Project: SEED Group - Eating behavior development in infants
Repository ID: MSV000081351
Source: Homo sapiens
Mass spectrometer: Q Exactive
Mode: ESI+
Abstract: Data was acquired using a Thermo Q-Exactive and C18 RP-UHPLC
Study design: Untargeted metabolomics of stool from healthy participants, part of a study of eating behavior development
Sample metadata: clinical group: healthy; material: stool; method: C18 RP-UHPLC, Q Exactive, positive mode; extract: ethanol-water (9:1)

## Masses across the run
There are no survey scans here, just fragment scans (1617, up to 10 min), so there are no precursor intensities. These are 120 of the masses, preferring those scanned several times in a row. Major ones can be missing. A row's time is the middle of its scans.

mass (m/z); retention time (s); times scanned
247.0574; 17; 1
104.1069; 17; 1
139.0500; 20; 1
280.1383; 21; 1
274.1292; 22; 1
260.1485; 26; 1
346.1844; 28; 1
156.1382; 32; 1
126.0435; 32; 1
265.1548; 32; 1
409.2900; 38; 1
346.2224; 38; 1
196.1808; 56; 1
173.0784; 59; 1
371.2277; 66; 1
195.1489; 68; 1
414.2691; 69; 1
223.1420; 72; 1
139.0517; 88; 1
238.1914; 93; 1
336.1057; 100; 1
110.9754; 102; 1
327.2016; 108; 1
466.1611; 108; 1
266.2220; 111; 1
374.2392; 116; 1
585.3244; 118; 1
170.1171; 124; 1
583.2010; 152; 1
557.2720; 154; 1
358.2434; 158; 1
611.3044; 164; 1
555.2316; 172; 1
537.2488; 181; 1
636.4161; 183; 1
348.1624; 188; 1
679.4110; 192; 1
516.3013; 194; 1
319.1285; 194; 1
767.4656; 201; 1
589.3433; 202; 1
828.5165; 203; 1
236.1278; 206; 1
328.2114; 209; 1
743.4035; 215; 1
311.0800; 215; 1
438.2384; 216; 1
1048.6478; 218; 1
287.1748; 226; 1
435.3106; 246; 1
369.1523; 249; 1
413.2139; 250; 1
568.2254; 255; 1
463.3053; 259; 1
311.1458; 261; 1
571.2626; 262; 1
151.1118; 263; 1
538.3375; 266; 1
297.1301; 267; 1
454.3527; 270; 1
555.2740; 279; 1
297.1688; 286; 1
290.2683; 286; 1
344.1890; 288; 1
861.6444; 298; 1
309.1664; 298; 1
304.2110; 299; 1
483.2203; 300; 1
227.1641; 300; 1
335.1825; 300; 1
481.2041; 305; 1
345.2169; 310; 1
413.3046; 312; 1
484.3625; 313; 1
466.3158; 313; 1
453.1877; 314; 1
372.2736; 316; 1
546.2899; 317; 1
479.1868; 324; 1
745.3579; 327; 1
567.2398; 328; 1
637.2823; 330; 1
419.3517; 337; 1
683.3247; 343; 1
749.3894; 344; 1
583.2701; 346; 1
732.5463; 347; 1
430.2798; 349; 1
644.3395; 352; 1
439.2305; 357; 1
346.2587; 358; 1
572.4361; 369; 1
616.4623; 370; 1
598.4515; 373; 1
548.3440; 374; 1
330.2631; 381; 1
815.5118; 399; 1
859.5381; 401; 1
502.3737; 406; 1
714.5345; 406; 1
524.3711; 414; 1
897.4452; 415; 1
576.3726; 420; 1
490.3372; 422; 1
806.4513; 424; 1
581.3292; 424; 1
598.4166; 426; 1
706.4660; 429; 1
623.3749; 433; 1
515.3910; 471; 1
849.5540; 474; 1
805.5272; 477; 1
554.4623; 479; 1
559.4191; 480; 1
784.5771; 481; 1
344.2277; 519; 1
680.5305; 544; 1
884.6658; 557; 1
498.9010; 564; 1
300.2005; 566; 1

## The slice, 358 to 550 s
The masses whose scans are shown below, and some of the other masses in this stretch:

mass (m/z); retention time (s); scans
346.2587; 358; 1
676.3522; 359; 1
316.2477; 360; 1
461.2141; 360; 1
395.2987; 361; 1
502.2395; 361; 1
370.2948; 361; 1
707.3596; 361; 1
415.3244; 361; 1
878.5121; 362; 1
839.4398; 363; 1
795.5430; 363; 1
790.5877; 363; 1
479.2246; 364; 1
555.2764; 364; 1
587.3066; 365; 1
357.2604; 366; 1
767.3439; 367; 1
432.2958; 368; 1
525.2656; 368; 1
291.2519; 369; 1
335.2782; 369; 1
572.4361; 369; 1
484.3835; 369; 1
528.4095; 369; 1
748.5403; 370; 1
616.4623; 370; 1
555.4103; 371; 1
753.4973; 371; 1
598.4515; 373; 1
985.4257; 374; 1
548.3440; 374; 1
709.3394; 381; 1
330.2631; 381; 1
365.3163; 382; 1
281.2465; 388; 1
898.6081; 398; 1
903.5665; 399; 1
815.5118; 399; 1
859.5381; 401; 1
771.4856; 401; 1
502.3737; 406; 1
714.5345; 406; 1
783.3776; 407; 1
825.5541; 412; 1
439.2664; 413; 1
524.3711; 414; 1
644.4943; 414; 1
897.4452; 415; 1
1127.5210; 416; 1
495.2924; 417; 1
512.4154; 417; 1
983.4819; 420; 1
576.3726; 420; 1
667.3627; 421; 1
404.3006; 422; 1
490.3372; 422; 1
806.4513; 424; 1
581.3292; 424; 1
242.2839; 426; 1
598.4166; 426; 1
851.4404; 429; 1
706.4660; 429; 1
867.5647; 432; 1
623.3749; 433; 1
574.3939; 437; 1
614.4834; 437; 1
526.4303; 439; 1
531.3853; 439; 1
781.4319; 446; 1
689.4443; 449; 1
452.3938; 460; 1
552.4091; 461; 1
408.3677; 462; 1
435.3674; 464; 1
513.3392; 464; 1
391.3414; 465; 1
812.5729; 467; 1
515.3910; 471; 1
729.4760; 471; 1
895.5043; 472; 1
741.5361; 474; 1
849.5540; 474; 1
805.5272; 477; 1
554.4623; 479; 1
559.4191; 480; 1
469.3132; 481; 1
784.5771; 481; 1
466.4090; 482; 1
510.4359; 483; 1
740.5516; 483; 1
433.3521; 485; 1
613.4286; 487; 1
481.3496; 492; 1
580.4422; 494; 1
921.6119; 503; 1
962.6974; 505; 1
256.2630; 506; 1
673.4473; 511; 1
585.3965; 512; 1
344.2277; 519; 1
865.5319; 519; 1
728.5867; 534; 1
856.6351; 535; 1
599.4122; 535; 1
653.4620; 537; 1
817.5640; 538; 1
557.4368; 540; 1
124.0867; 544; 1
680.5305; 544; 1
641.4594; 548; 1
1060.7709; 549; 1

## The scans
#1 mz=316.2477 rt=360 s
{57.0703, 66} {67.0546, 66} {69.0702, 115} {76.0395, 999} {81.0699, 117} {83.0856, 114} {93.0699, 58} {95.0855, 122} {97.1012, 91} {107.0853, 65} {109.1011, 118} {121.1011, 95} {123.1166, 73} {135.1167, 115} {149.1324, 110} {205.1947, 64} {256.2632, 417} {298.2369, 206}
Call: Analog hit: 3-hydroxytetradecanoyl glycine | CCCCCCCCCCCC(O)CC(=O)NCC(=O)O | [M+H]+ | delta +14.0157 | +CH2. So [M+H]+ of C17H33NO4. Likely change: one more CH2 (methylated form or homolog). Treat the relationship as a lead only.
Annotated peaks:
- 57.0703: C4H9+
- 67.0546: C5H7+
- 69.0702: C5H9+
- 76.0395: C2H6NO2+
- 81.0699: C6H9+
- 83.0856: C6H11+
- 93.0699: C7H9+
- 95.0855: C7H11+
- 97.1012: C7H13+
- 107.0853: C8H11+
- 109.1011: C8H13+
- 121.1011: C9H13+
- 123.1166: C9H15+
- 135.1167: C10H15+
- 149.1324: C11H17+
- 205.1947: C15H25+
- 298.2369: C17H32NO3+

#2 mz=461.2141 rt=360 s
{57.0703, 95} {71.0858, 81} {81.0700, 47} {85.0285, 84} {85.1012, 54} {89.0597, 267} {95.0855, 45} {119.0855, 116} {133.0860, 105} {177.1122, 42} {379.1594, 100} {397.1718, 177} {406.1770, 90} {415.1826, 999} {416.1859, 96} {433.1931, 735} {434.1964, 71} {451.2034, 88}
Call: Fragments with one fitting formula: 119.0855 C9H11+, 89.0597 C4H9O2+, 85.1012 C6H13+, 85.0285 C4H5O2+, 71.0858 C5H11+, 57.0703 C4H9+. Possible markers: 89.0597 (polyethylene glycol unit).

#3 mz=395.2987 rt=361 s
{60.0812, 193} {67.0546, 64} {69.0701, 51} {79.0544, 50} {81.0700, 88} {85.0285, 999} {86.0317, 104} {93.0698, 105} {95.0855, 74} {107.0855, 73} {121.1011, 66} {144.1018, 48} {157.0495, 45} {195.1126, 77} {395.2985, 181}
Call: Best ion formula, uncertain: C23H40NO4+. What was isolated is the M+1 isotope of that ion.

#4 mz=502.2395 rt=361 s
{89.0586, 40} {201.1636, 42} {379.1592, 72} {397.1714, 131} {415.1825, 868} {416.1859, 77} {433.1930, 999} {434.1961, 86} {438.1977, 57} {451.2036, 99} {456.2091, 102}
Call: Candidate ion formulas, none certain: C22H36N3O10+, score 0.18.

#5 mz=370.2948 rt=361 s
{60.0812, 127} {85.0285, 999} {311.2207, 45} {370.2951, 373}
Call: Ion C21H40NO4+, likely [M]+ of C21H40NO4; structure open. Class: Fatty Acyls.
Annotated peaks:
- 60.0812: C3H10N+
- 85.0285: C4H5O2+
- 311.2207: C18H31O4+
- 370.2951: C21H40NO4+ (precursor)

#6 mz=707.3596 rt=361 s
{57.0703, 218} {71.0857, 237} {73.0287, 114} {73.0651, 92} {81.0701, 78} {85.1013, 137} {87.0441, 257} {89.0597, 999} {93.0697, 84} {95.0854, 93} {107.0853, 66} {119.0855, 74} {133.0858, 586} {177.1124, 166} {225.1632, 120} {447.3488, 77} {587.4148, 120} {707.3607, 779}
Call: Candidate ion formulas, none certain: C32H55N2O15+, score 0.26. Fragments with one fitting formula: 119.0855 C9H11+, 107.0853 C8H11+, 95.0854 C7H11+, 93.0697 C7H9+, 89.0597 C4H9O2+, 87.0441 C4H7O2+, 85.1013 C6H13+, 81.0701 C6H9+, 73.0651 C4H9O+, 73.0287 C3H5O2+, 71.0857 C5H11+, 57.0703 C4H9+. Possible markers: 89.0597 (polyethylene glycol unit).

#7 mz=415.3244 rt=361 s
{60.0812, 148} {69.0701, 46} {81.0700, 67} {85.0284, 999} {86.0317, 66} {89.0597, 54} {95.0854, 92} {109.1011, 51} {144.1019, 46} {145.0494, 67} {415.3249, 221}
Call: Probably CAR 16:1;O, C23H43NO5, as [M+H]+. What was isolated is the M+1 isotope of that ion.

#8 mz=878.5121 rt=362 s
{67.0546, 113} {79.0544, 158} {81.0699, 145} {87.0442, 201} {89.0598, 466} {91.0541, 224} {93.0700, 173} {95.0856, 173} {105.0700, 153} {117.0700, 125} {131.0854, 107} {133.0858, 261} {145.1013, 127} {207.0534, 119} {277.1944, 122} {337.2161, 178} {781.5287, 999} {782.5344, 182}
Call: Fragments with one fitting formula: 145.1013 C11H13+, 131.0854 C10H11+, 117.0700 C9H9+, 105.0700 C8H9+, 95.0856 C7H11+, 93.0700 C7H9+, 91.0541 C7H7+, 89.0598 C4H9O2+, 87.0442 C4H7O2+, 81.0699 C6H9+, 79.0544 C6H7+, 67.0546 C5H7+. Possible markers: 91.0541 (benzyl or tropylium), 89.0598 (polyethylene glycol unit).

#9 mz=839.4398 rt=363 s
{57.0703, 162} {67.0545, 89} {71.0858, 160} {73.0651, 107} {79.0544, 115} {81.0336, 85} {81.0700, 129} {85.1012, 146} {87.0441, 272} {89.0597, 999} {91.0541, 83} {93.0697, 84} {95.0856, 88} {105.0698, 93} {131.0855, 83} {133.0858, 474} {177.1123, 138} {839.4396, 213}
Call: Fragments with one fitting formula: 131.0855 C10H11+, 105.0698 C8H9+, 95.0856 C7H11+, 93.0697 C7H9+, 91.0541 C7H7+, 89.0597 C4H9O2+, 87.0441 C4H7O2+, 85.1012 C6H13+, 81.0700 C6H9+, 81.0336 C5H5O+, 79.0544 C6H7+, 73.0651 C4H9O+, 71.0858 C5H11+, 67.0545 C5H7+, 57.0703 C4H9+. Possible markers: 89.0597 (polyethylene glycol unit).

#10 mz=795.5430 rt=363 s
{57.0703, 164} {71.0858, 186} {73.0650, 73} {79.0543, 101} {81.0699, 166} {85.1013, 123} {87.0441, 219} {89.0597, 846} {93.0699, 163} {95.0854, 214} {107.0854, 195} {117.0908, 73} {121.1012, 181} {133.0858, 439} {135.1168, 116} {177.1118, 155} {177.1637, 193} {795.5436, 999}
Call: Likely CC(O)COC(C)COC(C)COC(C)COC(C)COC(C)COC(C)COC(C)COC(C)COC(C)COC(C)COC(C)COC(C)CO (C39H80O14, [M+Na]+). This ion alone may not settle the call.
Annotated peaks:
- 57.0703: C4H9+
- 71.0858: C5H11+
- 73.0650: C4H9O+
- 79.0543: C6H7+
- 81.0699: C6H9+
- 85.1013: C6H13+
- 87.0441: C4H7O2+
- 89.0597: C4H9O2+
- 93.0699: C7H9+
- 95.0854: C7H11+
- 107.0854: C8H11+
- 117.0908: C6H13O2+
- 121.1012: C9H13+
- 135.1168: C10H15+
- 177.1118: C8H17O4+
- 177.1637: C13H21+
- 795.5436: C39H80NaO14+ (precursor)

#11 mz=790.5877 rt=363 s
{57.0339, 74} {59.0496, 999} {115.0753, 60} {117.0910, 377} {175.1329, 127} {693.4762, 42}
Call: Appears at about the same time as scan 10, and the two masses fit one molecule, C39H80O14, as [M+Na]+ there and [M+NH4]+ here. Likely CC(O)COC(C)COC(C)COC(C)COC(C)COC(C)COC(C)COC(C)COC(C)COC(C)COC(C)COC(C)COC(C)CO (C39H80O14, [M+NH4]+).
Annotated peaks:
- 57.0339: C3H5O+
- 59.0496: C3H7O+
- 115.0753: C6H11O2+
- 117.0910: C6H13O2+
- 175.1329: C9H19O3+
Chance of each structure for C39H80O14 [M+NH4]+:
- CC(O)COC(C)COC(C)COC(C)COC(C)COC(C)COC(C)COC(C)COC(C)COC(C)COC(C)COC(C)COC(C)CO (0.77)
- not listed (0.23)

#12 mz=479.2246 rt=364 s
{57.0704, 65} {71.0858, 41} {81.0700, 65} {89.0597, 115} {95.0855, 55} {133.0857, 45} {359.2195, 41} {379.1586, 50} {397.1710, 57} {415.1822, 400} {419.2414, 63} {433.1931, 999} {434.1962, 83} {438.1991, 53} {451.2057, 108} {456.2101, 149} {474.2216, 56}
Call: Fragments with one fitting formula: 95.0855 C7H11+, 89.0597 C4H9O2+, 81.0700 C6H9+, 57.0704 C4H9+.

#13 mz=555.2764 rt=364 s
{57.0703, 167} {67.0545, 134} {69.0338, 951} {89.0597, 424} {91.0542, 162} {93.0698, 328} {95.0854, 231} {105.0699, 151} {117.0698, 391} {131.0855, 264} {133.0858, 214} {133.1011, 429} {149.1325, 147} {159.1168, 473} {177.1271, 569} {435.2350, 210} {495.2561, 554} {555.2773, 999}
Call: Best ion formula, uncertain: C26H44NaO11+. This ion alone may not settle the call.
Annotated peaks:
- 57.0703: C4H9+
- 67.0545: C5H7+
- 69.0338: C4H5O+
- 89.0597: C4H9O2+
- 91.0542: C7H7+
- 93.0698: C7H9+
- 95.0854: C7H11+
- 105.0699: C8H9+
- 117.0698: C9H9+
- 131.0855: C10H11+
- 149.1325: C11H17+
- 159.1168: C12H15+
- 177.1271: C12H17O+
- 435.2350: C22H36NaO7+
- 495.2561: C24H40NaO9+
- 555.2773: C26H44NaO11+ (precursor)

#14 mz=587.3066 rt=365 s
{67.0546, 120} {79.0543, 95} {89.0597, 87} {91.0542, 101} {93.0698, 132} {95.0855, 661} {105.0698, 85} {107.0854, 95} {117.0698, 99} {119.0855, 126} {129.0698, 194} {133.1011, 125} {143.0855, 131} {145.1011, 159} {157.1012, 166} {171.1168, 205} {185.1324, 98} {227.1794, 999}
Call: Best ion formula, uncertain: C29H47O12+.
Annotated peaks:
- 67.0546: C5H7+
- 79.0543: C6H7+
- 89.0597: C4H9O2+
- 91.0542: C7H7+
- 93.0698: C7H9+
- 95.0855: C7H11+
- 105.0698: C8H9+
- 107.0854: C8H11+
- 117.0698: C9H9+
- 119.0855: C9H11+
- 129.0698: C10H9+
- 143.0855: C11H11+
- 145.1011: C11H13+
- 157.1012: C12H13+
- 171.1168: C13H15+
- 185.1324: C14H17+
- 227.1794: C17H23+

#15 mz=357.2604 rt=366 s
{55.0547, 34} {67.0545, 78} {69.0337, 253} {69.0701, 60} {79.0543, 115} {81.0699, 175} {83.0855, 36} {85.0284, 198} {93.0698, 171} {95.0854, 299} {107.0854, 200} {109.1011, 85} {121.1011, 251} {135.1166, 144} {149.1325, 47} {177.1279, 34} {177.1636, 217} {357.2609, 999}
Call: Tentatively 2-[2-[2-(2-decoxyethoxy)ethoxy]ethoxy]ethanol, CCCCCCCCCCOCCOCCOCCOCCO or a related isomer (C18H38O5, [M+Na]+). Class: Organooxygen compounds. This ion alone may not settle the call.
Annotated peaks:
- 55.0547: C4H7+
- 67.0545: C5H7+
- 69.0337: C4H5O+
- 69.0701: C5H9+
- 79.0543: C6H7+
- 81.0699: C6H9+
- 83.0855: C6H11+
- 85.0284: C4H5O2+
- 93.0698: C7H9+
- 95.0854: C7H11+
- 107.0854: C8H11+
- 109.1011: C8H13+
- 121.1011: C9H13+
- 135.1166: C10H15+
- 149.1325: C11H17+
- 177.1279: C12H17O+
- 177.1636: C13H21+
- 357.2609: C18H38NaO5+ (precursor)

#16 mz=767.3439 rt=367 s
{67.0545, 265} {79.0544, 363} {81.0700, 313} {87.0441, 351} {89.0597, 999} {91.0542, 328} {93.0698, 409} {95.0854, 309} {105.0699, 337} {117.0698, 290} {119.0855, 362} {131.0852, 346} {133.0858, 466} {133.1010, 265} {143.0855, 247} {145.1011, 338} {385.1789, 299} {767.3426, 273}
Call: Ion C36H56NaO16+, likely [M+Na]+ of C36H56O16; structure open. This ion alone may not settle the call.
Annotated peaks:
- 67.0545: C5H7+
- 79.0544: C6H7+
- 81.0700: C6H9+
- 87.0441: C4H7O2+
- 89.0597: C4H9O2+
- 91.0542: C7H7+
- 93.0698: C7H9+
- 95.0854: C7H11+
- 105.0699: C8H9+
- 117.0698: C9H9+
- 119.0855: C9H11+
- 131.0852: C10H11+
- 143.0855: C11H11+
- 145.1011: C11H13+
- 767.3426: C36H56NaO16+ (precursor)

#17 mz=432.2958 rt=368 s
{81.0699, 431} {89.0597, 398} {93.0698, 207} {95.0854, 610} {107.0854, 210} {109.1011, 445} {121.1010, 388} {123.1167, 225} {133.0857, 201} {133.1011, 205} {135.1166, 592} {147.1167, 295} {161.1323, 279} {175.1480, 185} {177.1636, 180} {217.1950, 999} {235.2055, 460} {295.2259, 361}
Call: Ion C22H42NO7+, likely [M+NH4]+ of C22H38O7; structure open.
Annotated peaks:
- 81.0699: C6H9+
- 89.0597: C4H9O2+
- 93.0698: C7H9+
- 95.0854: C7H11+
- 107.0854: C8H11+
- 109.1011: C8H13+
- 121.1010: C9H13+
- 123.1167: C9H15+
- 135.1166: C10H15+
- 147.1167: C11H15+
- 161.1323: C12H17+
- 175.1480: C13H19+
- 177.1636: C13H21+
- 217.1950: C16H25+
- 235.2055: C16H27O+
- 295.2259: C18H31O3+

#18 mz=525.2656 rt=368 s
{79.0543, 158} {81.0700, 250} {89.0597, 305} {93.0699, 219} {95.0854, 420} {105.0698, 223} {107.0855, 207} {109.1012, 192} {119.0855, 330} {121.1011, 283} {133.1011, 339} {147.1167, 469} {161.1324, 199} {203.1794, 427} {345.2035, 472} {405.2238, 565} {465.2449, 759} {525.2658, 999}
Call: Candidate ion formulas, none certain: C22H41N2O12+, score 0.60. Assuming C22H41N2O12+: peaks explained: 465.2449 C20H37N2O10+, 405.2238 C18H33N2O8+, 345.2035 C16H29N2O6+, 203.1794 C15H23+, 161.1324 C12H17+, 147.1167 C11H15+, 121.1011 C9H13+, 119.0855 C9H11+, 109.1012 C8H13+, 107.0855 C8H11+, 105.0698 C8H9+, 95.0854 C7H11+, 93.0699 C7H9+, 89.0597 C4H9O2+, 81.0700 C6H9+, 79.0543 C6H7+. Losses from the precursor: C2H4O2 to 465.2449, C6H12O6 to 345.2035.

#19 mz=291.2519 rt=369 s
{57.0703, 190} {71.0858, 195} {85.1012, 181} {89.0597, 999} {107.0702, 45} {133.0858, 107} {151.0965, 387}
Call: Tentatively 2-[2-(2-decoxyethoxy)ethoxy]ethanol, CCCCCCCCCCOCCOCCOCCO or a related isomer (C16H34O4, [M+H]+).
Annotated peaks:
- 57.0703: C4H9+
- 71.0858: C5H11+
- 85.1012: C6H13+
- 107.0702: C4H11O3+
- 151.0965: C6H15O4+

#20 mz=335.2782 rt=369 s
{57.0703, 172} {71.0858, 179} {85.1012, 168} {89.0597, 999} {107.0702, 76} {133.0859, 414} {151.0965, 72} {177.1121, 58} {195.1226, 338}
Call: Comes out with scan 15, and the two masses fit one molecule, C18H38O5, as [M+Na]+ there and [M+H]+ here. Tentatively 2-[2-[2-(2-decoxyethoxy)ethoxy]ethoxy]ethanol, CCCCCCCCCCOCCOCCOCCOCCO or a related isomer (C18H38O5, [M+H]+). Class: Organooxygen compounds.
Annotated peaks:
- 57.0703: C4H9+
- 71.0858: C5H11+
- 85.1012: C6H13+
- 107.0702: C4H11O3+
- 151.0965: C6H15O4+
- 195.1226: C8H19O5+

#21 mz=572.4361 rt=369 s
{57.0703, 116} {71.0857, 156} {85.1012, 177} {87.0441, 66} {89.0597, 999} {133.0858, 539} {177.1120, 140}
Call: Tentatively CCCCCCCCCCOCCOCCOCCOCCOCCOCCOCCOCCOCCO or a related isomer (C28H58O10, [M+NH4]+).
Annotated peaks:
- 57.0703: C4H9+
- 71.0857: C5H11+
- 85.1012: C6H13+
- 87.0441: C4H7O2+
- 89.0597: C4H9O2+
- 177.1120: C8H17O4+

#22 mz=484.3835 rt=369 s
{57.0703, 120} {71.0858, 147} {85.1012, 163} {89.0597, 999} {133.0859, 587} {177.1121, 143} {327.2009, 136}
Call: Tentatively CCCCCCCCCCOCCOCCOCCOCCOCCOCCOCCO or a related isomer (C24H50O8, [M+NH4]+).
Annotated peaks:
- 57.0703: C4H9+
- 71.0858: C5H11+
- 85.1012: C6H13+
- 89.0597: C4H9O2+
- 177.1121: C8H17O4+
- 327.2009: C14H31O8+

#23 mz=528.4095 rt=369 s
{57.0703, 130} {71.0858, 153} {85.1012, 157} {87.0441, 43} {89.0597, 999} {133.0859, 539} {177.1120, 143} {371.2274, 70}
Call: [M+NH4]+ of C26H54O9; probably CCCCCCCCCCOCCOCCOCCOCCOCCOCCOCCOCCO or a near isomer.
Annotated peaks:
- 57.0703: C4H9+
- 71.0858: C5H11+
- 85.1012: C6H13+
- 87.0441: C4H7O2+
- 89.0597: C4H9O2+
- 177.1120: C8H17O4+
- 371.2274: C16H35O9+

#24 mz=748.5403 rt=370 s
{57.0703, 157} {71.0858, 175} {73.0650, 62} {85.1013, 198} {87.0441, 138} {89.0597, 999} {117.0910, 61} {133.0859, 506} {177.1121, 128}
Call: Tentatively CCCCCCCCCCOCCOCCOCCOCCOCCOCCOCCOCCOCCOCCOCCOCCOCCO or a related isomer (C36H74O14, [M+NH4]+). Class: Organooxygen compounds.
Annotated peaks:
- 57.0703: C4H9+
- 71.0858: C5H11+
- 73.0650: C4H9O+
- 85.1013: C6H13+
- 87.0441: C4H7O2+
- 89.0597: C4H9O2+
- 117.0910: C6H13O2+
- 177.1121: C8H17O4+

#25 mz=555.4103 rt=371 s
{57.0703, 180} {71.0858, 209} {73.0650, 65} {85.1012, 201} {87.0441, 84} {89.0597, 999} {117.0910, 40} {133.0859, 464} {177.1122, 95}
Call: Appears at about the same time as scan 21, and the two masses fit one molecule, C28H58O10, as [M+NH4]+ there and [M+H]+ here. Tentatively CCCCCCCCCCOCCOCCOCCOCCOCCOCCOCCOCCOCCO or a related isomer (C28H58O10, [M+H]+).
Annotated peaks:
- 57.0703: C4H9+
- 71.0858: C5H11+
- 73.0650: C4H9O+
- 85.1012: C6H13+
- 87.0441: C4H7O2+
- 89.0597: C4H9O2+
- 117.0910: C6H13O2+
- 177.1122: C8H17O4+

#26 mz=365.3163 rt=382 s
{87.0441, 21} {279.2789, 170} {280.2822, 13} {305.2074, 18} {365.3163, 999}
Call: Composition C22H41N2O2+; not identified further.
Annotated peaks:
- 87.0441: C4H7O2+
- 279.2789: C18H35N2+
- 365.3163: C22H41N2O2+ (precursor)

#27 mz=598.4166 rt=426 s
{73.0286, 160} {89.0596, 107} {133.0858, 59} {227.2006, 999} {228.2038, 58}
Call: Ion C29H60NO11+, likely [M+NH4]+ of C29H56O11; structure open. Class: Carboxylic acids and derivatives.
Annotated peaks:
- 73.0286: C3H5O2+
- 89.0596: C4H9O2+
- 227.2006: C14H27O2+

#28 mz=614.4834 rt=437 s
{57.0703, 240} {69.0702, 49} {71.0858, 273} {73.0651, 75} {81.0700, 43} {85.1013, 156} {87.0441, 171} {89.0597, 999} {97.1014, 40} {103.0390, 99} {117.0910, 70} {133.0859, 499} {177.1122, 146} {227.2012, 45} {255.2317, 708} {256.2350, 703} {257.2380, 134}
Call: Ion C31H68NO10+, likely [M+NH4]+ of C31H64O10; structure open. Class: Organooxygen compounds.
Annotated peaks:
- 57.0703: C4H9+
- 69.0702: C5H9+
- 71.0858: C5H11+
- 73.0651: C4H9O+
- 81.0700: C6H9+
- 85.1013: C6H13+
- 87.0441: C4H7O2+
- 89.0597: C4H9O2+
- 97.1014: C7H13+
- 103.0390: C4H7O3+
- 117.0910: C6H13O2+
- 177.1122: C8H17O4+
- 227.2012: C14H27O2+
- 255.2317: C16H31O2+
Chance of each structure for C31H64O10 [M+NH4]+:
- CCCCCCCCCCCCCOCCOCCOCCOCCOCCOCCOCCOCCOCCO (0.44)
- CC(C)CCCCCCCCCCOCCOCCOCCOCCOCCOCCOCCOCCOCCO (0.09)
- CCCCCCCCCCC(C)COCCOCCOCCOCCOCCOCCOCCOCCOCCO (0.03)
- not listed (0.44)

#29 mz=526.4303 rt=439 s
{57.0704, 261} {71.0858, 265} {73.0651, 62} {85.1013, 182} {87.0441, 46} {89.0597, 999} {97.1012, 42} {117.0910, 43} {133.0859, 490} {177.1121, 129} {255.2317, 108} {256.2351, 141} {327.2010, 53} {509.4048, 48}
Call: Tentatively CCCCCCCCCCCCCOCCOCCOCCOCCOCCOCCOCCO or a related isomer (C27H56O8, [M+NH4]+). Class: Organooxygen compounds.
Annotated peaks:
- 57.0704: C4H9+
- 71.0858: C5H11+
- 73.0651: C4H9O+
- 85.1013: C6H13+
- 87.0441: C4H7O2+
- 97.1012: C7H13+
- 117.0910: C6H13O2+
- 255.2317: C16H31O2+
- 327.2010: C14H31O8+
- 509.4048: C27H57O8+

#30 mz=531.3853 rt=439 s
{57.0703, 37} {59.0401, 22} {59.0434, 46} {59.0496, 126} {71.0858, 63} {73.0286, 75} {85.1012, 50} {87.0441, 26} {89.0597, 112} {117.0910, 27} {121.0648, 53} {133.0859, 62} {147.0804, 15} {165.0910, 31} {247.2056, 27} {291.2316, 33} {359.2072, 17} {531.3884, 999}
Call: Elutes with scan 29, and the two masses fit one molecule, C27H56O8, as [M+NH4]+ there and [M+Na]+ here. Tentatively CCCCCCCCCCCCCOCCOCCOCCOCCOCCOCCOCCO or a related isomer (C27H56O8, [M+Na]+). Class: Organooxygen compounds. This ion alone may not settle the call.
Annotated peaks:
- 57.0703: C4H9+
- 59.0496: C3H7O+
- 71.0858: C5H11+
- 73.0286: C3H5O2+
- 85.1012: C6H13+
- 87.0441: C4H7O2+
- 117.0910: C6H13O2+
- 121.0648: C8H9O+
- 147.0804: C10H11O+
- 165.0910: C10H13O2+
- 247.2056: C17H27O+
- 291.2316: C19H31O2+
- 531.3884: C27H56NaO8+ (precursor)

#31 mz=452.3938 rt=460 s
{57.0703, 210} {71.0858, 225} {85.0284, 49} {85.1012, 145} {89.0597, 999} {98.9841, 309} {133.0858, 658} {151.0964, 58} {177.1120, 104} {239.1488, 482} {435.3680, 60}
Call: [M+NH4]+ of C24H50O6; probably CCCCCCCCCCCCCCOCCOCCOCCOCCOCCO or a near isomer.
Annotated peaks:
- 57.0703: C4H9+
- 71.0858: C5H11+
- 85.0284: C4H5O2+
- 85.1012: C6H13+
- 151.0964: C6H15O4+
- 239.1488: C10H23O6+
- 435.3680: C24H51O6+

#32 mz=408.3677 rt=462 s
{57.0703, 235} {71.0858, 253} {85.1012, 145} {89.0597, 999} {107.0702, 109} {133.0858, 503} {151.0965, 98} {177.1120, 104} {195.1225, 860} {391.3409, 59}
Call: Ion C22H50NO5+, likely [M+NH4]+ of C22H46O5; structure open.
Annotated peaks:
- 57.0703: C4H9+
- 71.0858: C5H11+
- 85.1012: C6H13+
- 107.0702: C4H11O3+
- 151.0965: C6H15O4+
- 195.1225: C8H19O5+
- 391.3409: C22H47O5+
Chance of each structure for C22H46O5 [M+NH4]+:
- 2-[2-[2-(2-tetradecoxyethoxy)ethoxy]ethoxy]ethanol, CCCCCCCCCCCCCCOCCOCCOCCOCCO (0.59)
- not listed (0.41)

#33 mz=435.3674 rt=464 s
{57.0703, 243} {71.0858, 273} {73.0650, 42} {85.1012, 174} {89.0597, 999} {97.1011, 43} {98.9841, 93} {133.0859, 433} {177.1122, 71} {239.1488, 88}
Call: Appears at about the same time as scan 31, and the two masses fit one molecule, C24H50O6, as [M+NH4]+ there and [M+H]+ here. Tentatively CCCCCCCCCCCCCCOCCOCCOCCOCCOCCO or a related isomer (C24H50O6, [M+H]+).
Annotated peaks:
- 57.0703: C4H9+
- 71.0858: C5H11+
- 73.0650: C4H9O+
- 85.1012: C6H13+
- 97.1011: C7H13+
- 239.1488: C10H23O6+

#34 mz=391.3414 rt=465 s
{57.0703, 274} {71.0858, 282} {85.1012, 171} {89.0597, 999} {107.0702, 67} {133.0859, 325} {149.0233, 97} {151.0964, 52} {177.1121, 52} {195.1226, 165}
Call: Comes out with scan 32, and together they fit one molecule, C22H46O5, as [M+NH4]+ there and [M+H]+ here. Tentatively 2-[2-[2-(2-tetradecoxyethoxy)ethoxy]ethoxy]ethanol, CCCCCCCCCCCCCCOCCOCCOCCOCCO or a related isomer (C22H46O5, [M+H]+). Class: Organooxygen compounds.
Annotated peaks:
- 57.0703: C4H9+
- 71.0858: C5H11+
- 85.1012: C6H13+
- 107.0702: C4H11O3+
- 151.0964: C6H15O4+
- 195.1226: C8H19O5+

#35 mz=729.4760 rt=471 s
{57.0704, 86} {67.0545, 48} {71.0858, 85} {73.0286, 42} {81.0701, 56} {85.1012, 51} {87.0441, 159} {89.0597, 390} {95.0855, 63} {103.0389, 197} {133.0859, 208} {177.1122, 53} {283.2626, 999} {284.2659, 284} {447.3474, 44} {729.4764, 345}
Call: Ion C37H70NaO12+, likely [M+Na]+ of C37H70O12; structure open. This ion alone may not settle the call.
Annotated peaks:
- 57.0704: C4H9+
- 67.0545: C5H7+
- 71.0858: C5H11+
- 73.0286: C3H5O2+
- 81.0701: C6H9+
- 85.1012: C6H13+
- 87.0441: C4H7O2+
- 89.0597: C4H9O2+
- 95.0855: C7H11+
- 103.0389: C4H7O3+
- 177.1122: C8H17O4+
- 283.2626: C18H35O2+
- 729.4764: C37H70NaO12+ (precursor)

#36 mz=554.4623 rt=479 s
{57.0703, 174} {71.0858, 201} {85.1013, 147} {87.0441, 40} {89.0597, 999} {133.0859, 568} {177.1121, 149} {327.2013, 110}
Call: Tentatively CCCCCCCCCCCCCCCOCCOCCOCCOCCOCCOCCOCCO or a related isomer (C29H60O8, [M+NH4]+). Class: Organooxygen compounds.
Annotated peaks:
- 57.0703: C4H9+
- 71.0858: C5H11+
- 85.1013: C6H13+
- 87.0441: C4H7O2+
- 327.2013: C14H31O8+

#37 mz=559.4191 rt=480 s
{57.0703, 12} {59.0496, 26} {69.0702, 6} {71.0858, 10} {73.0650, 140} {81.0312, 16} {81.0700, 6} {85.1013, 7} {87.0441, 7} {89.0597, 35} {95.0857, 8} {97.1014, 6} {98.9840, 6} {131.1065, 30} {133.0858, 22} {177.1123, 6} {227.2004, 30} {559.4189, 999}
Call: Comes out with scan 36, and together they fit one molecule, C29H60O8, as [M+NH4]+ there and [M+Na]+ here. Tentatively CCCCCCCCCCCCCCCOCCOCCOCCOCCOCCOCCOCCO or a related isomer (C29H60O8, [M+Na]+). This ion alone may not settle the call.
Annotated peaks:
- 57.0703: C4H9+
- 59.0496: C3H7O+
- 69.0702: C5H9+
- 71.0858: C5H11+
- 73.0650: C4H9O+
- 81.0312: C3H6NaO+
- 81.0700: C6H9+
- 85.1013: C6H13+
- 87.0441: C4H7O2+
- 95.0857: C7H11+
- 97.1014: C7H13+
- 131.1065: C7H15O2+
- 227.2004: C14H27O2+
- 559.4189: C29H60NaO8+ (precursor)

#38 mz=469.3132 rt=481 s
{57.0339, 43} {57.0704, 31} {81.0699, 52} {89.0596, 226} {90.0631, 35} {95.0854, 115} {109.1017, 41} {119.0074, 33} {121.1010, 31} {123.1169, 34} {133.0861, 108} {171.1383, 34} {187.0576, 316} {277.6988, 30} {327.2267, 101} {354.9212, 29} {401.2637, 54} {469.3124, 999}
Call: Ion C24H46NaO7+, likely [M+Na]+ of C24H46O7; structure open.
Annotated peaks:
- 57.0339: C3H5O+
- 57.0704: C4H9+
- 81.0699: C6H9+
- 95.0854: C7H11+
- 109.1017: C8H13+
- 121.1010: C9H13+
- 123.1169: C9H15+
- 171.1383: C10H19O2+
- 187.0576: C6H12NaO5+
- 469.3124: C24H46NaO7+ (precursor)

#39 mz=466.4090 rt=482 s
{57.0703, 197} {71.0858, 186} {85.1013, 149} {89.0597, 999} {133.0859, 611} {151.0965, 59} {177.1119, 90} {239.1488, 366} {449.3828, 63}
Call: Ion C25H56NO6+, likely [M+NH4]+ of C25H52O6; structure open.
Annotated peaks:
- 57.0703: C4H9+
- 71.0858: C5H11+
- 85.1013: C6H13+
- 151.0965: C6H15O4+
- 239.1488: C10H23O6+
- 449.3828: C25H53O6+
Chance of each structure for C25H52O6 [M+NH4]+:
- CCCCCCCCCCCCCCCOCCOCCOCCOCCOCCO (0.52)
- not listed (0.48)

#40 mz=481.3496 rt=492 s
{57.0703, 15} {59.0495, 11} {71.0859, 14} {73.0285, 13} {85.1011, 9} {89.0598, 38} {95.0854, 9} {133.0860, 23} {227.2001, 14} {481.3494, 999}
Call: Ion C26H50NaO6+, likely [M+Na]+ of C26H50O6; structure open. This ion alone may not settle the call.
Annotated peaks:
- 57.0703: C4H9+
- 59.0495: C3H7O+
- 71.0859: C5H11+
- 73.0285: C3H5O2+
- 85.1011: C6H13+
- 95.0854: C7H11+
- 227.2001: C14H27O2+
- 481.3494: C26H50NaO6+ (precursor)

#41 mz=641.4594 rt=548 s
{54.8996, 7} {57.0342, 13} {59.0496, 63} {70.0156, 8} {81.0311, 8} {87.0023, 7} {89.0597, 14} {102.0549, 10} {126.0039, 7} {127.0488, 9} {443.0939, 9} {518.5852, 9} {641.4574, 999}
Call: Ion C34H66NaO9+, likely [M+Na]+ of C34H66O9; structure open. This ion alone may not settle the call.
Annotated peaks:
- 57.0342: C3H5O+
- 59.0496: C3H7O+
- 81.0311: C3H6NaO+
- 641.4574: C34H66NaO9+ (precursor)

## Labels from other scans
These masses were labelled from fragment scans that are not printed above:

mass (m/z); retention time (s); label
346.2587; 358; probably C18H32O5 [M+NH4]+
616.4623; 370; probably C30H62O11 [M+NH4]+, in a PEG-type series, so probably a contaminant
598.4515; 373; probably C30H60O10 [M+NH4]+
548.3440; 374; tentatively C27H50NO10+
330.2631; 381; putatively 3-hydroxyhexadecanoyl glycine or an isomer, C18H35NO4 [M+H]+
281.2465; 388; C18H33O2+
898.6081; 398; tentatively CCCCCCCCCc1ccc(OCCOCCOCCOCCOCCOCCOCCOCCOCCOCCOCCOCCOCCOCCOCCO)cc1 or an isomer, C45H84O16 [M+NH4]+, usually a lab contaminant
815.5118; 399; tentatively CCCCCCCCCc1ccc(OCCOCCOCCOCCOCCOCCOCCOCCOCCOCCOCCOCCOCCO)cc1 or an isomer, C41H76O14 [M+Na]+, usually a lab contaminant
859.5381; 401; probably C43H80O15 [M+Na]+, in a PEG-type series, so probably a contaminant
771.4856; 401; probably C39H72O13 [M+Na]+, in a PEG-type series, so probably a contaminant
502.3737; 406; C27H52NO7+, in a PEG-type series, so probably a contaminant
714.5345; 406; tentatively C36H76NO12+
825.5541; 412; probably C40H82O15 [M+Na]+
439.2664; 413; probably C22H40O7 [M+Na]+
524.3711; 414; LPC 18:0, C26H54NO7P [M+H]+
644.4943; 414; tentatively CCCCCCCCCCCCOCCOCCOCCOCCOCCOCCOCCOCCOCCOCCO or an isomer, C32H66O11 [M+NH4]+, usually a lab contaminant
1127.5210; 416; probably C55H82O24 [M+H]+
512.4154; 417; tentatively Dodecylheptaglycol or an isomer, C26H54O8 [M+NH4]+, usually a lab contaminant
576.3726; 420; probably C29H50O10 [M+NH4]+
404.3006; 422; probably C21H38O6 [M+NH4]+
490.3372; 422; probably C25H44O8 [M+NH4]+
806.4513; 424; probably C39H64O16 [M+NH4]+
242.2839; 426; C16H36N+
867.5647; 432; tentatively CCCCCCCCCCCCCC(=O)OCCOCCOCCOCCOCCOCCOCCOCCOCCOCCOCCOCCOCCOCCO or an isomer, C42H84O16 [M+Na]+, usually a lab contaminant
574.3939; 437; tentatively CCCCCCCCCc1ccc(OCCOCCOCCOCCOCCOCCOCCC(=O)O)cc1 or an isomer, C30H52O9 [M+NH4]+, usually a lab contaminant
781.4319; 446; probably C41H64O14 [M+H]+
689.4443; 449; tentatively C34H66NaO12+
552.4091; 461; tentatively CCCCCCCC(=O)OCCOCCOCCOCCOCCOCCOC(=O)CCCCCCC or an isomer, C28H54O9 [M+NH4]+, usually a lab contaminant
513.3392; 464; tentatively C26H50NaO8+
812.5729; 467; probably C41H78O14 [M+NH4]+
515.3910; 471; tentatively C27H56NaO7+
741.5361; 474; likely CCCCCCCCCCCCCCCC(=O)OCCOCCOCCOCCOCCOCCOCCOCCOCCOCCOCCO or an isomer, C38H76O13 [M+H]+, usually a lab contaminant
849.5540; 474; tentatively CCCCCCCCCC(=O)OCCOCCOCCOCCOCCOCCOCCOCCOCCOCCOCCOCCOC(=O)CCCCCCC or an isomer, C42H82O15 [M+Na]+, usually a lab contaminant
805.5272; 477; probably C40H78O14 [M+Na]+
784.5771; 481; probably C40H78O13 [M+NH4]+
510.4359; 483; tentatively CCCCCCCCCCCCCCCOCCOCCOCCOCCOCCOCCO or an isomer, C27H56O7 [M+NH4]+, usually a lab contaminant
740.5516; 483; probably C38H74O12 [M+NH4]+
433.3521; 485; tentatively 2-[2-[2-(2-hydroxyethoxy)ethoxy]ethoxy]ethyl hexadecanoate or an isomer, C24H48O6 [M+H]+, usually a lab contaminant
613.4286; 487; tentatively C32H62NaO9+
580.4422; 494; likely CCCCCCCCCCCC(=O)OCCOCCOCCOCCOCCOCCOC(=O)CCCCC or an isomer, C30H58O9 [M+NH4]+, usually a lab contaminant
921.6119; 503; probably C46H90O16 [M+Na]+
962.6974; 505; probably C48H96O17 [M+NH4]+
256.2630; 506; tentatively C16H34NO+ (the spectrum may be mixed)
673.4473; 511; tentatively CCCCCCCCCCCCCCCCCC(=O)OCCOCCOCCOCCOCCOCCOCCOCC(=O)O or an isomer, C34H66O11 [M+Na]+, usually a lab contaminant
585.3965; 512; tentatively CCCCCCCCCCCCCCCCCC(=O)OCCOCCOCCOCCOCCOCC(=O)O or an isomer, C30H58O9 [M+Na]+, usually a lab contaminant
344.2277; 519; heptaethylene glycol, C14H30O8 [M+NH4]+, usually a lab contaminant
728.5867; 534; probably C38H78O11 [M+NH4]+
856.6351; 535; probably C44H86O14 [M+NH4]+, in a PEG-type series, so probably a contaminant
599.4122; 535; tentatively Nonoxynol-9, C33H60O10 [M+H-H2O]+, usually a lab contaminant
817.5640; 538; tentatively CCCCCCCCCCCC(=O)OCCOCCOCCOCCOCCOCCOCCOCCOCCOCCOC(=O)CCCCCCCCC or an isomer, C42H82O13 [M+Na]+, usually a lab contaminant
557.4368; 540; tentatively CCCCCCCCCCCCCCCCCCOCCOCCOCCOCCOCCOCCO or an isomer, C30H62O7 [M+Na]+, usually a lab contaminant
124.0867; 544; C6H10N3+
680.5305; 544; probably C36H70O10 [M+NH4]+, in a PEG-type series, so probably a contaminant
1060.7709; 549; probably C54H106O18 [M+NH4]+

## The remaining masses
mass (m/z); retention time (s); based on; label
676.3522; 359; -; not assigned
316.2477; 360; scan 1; probably C17H33NO4 [M+H]+
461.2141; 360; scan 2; not assigned
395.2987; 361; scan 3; perhaps an isotope peak of C23H40NO4+
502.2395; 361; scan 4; not assigned
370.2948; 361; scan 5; probably C21H40NO4 [M]+
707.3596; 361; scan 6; not assigned
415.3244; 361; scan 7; perhaps an isotope peak of C23H44NO5+
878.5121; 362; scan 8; not assigned
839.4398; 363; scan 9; not assigned
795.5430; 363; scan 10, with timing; probably [M+Na]+ of the molecule that gives 790.5877 (C39H80O14), usually a lab contaminant
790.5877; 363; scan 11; likely CC(O)COC(C)COC(C)COC(C)COC(C)COC(C)COC(C)COC(C)COC(C)COC(C)COC(C)COC(C)COC(C)CO, C39H80O14 [M+NH4]+, usually a lab contaminant
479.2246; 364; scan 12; not assigned
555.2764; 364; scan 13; tentatively C26H44NaO11+
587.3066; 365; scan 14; tentatively C29H47O12+
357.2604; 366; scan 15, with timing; probably [M+Na]+ of the molecule that gives 335.2782 (C18H38O5), usually a lab contaminant
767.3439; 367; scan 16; probably C36H56O16 [M+Na]+
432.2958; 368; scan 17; probably C22H38O7 [M+NH4]+
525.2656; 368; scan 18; not assigned
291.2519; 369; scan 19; tentatively 2-[2-(2-decoxyethoxy)ethoxy]ethanol or an isomer, C16H34O4 [M+H]+, usually a lab contaminant
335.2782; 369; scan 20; tentatively 2-[2-[2-(2-decoxyethoxy)ethoxy]ethoxy]ethanol or an isomer, C18H38O5 [M+H]+, usually a lab contaminant
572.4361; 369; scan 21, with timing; probably [M+NH4]+ of the molecule that gives 555.4103 (tentatively CCCCCCCCCCOCCOCCOCCOCCOCCOCCOCCOCCOCCO or an isomer), usually a lab contaminant
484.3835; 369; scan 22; tentatively CCCCCCCCCCOCCOCCOCCOCCOCCOCCOCCO or an isomer, C24H50O8 [M+NH4]+, usually a lab contaminant
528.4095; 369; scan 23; likely CCCCCCCCCCOCCOCCOCCOCCOCCOCCOCCOCCO or an isomer, C26H54O9 [M+NH4]+, usually a lab contaminant
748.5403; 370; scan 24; tentatively CCCCCCCCCCOCCOCCOCCOCCOCCOCCOCCOCCOCCOCCOCCOCCOCCO or an isomer, C36H74O14 [M+NH4]+, usually a lab contaminant
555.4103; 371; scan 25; tentatively CCCCCCCCCCOCCOCCOCCOCCOCCOCCOCCOCCOCCO or an isomer, C28H58O10 [M+H]+, usually a lab contaminant
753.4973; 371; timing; probably [M+Na]+ of the molecule that gives 748.5403 (C36H74O14), usually a lab contaminant
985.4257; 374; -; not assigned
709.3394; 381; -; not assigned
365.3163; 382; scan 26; C22H41N2O2+
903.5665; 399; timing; probably [M+Na]+ of the molecule that gives 898.6081 (C45H84O16), usually a lab contaminant
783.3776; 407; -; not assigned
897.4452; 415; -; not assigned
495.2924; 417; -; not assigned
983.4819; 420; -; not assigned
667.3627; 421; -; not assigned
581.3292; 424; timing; probably [M+Na]+ of the molecule that gives 576.3726 (C29H50O10)
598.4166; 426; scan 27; probably C29H56O11 [M+NH4]+
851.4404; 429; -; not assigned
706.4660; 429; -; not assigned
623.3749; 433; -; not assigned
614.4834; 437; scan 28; probably C31H64O10 [M+NH4]+, in a PEG-type series, so probably a contaminant
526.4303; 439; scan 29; tentatively CCCCCCCCCCCCCOCCOCCOCCOCCOCCOCCOCCO or an isomer, C27H56O8 [M+NH4]+, usually a lab contaminant
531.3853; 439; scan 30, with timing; probably [M+Na]+ of the molecule that gives 526.4303 (tentatively CCCCCCCCCCCCCOCCOCCOCCOCCOCCOCCOCCO or an isomer), usually a lab contaminant
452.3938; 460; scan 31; likely CCCCCCCCCCCCCCOCCOCCOCCOCCOCCO or an isomer, C24H50O6 [M+NH4]+, usually a lab contaminant
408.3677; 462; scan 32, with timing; probably [M+NH4]+ of the molecule that gives 391.3414 (C22H46O5), usually a lab contaminant
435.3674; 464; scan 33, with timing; probably [M+H]+ of the molecule that gives 452.3938 (likely CCCCCCCCCCCCCCOCCOCCOCCOCCOCCO or an isomer), usually a lab contaminant
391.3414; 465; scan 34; tentatively 2-[2-[2-(2-tetradecoxyethoxy)ethoxy]ethoxy]ethanol or an isomer, C22H46O5 [M+H]+, usually a lab contaminant
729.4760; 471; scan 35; probably C37H70O12 [M+Na]+
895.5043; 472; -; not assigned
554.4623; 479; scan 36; tentatively CCCCCCCCCCCCCCCOCCOCCOCCOCCOCCOCCOCCO or an isomer, C29H60O8 [M+NH4]+, usually a lab contaminant
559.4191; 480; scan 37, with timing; probably [M+Na]+ of the molecule that gives 554.4623 (tentatively CCCCCCCCCCCCCCCOCCOCCOCCOCCOCCOCCOCCO or an isomer), usually a lab contaminant
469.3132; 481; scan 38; probably C24H46O7 [M+Na]+
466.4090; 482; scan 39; probably C25H52O6 [M+NH4]+, in a PEG-type series, so probably a contaminant
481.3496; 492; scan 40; probably C26H50O6 [M+Na]+
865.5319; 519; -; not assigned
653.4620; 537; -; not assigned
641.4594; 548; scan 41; probably C34H66O9 [M+Na]+

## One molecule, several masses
- At 363 s, 2 masses probably come from one molecule, likely CC(O)COC(C)COC(C)COC(C)COC(C)COC(C)COC(C)COC(C)COC(C)COC(C)COC(C)COC(C)COC(C)CO (C39H80O14), usually a lab contaminant: 790.5877 [M+NH4]+ and 795.5430 [M+Na]+.
- At 369 s, 2 masses probably come from one molecule, tentatively 2-[2-[2-(2-decoxyethoxy)ethoxy]ethoxy]ethanol or an isomer (C18H38O5), usually a lab contaminant: 335.2782 [M+H]+ and 357.2604 [M+Na]+.
- At 370 s, 2 masses probably come from one molecule, tentatively CCCCCCCCCCOCCOCCOCCOCCOCCOCCOCCOCCOCCOCCOCCOCCOCCO or an isomer (C36H74O14), usually a lab contaminant: 748.5403 [M+NH4]+ and 753.4973 [M+Na]+.
- At 371 s, 2 masses probably come from one molecule, tentatively CCCCCCCCCCOCCOCCOCCOCCOCCOCCOCCOCCOCCO or an isomer (C28H58O10), usually a lab contaminant: 555.4103 [M+H]+ and 572.4361 [M+NH4]+.
- At 398 s, 2 masses probably come from one molecule, tentatively CCCCCCCCCc1ccc(OCCOCCOCCOCCOCCOCCOCCOCCOCCOCCOCCOCCOCCOCCOCCO)cc1 or an isomer (C45H84O16), usually a lab contaminant: 898.6081 [M+NH4]+ and 903.5665 [M+Na]+.
- At 420 s, 2 masses probably come from one molecule, C29H50O10: 576.3726 [M+NH4]+ and 581.3292 [M+Na]+.
- At 439 s, 2 masses probably come from one molecule, tentatively CCCCCCCCCCCCCOCCOCCOCCOCCOCCOCCOCCO or an isomer (C27H56O8), usually a lab contaminant: 526.4303 [M+NH4]+ and 531.3853 [M+Na]+.
- At 460 s, 2 masses probably come from one molecule, likely CCCCCCCCCCCCCCOCCOCCOCCOCCOCCO or an isomer (C24H50O6), usually a lab contaminant: 452.3938 [M+NH4]+ and 435.3674 [M+H]+.
- At 465 s, 2 masses probably come from one molecule, tentatively 2-[2-[2-(2-tetradecoxyethoxy)ethoxy]ethoxy]ethanol or an isomer (C22H46O5), usually a lab contaminant: 391.3414 [M+H]+ and 408.3677 [M+NH4]+.
- At 479 s, 2 masses probably come from one molecule, tentatively CCCCCCCCCCCCCCCOCCOCCOCCOCCOCCOCCOCCO or an isomer (C29H60O8), usually a lab contaminant: 554.4623 [M+NH4]+ and 559.4191 [M+Na]+.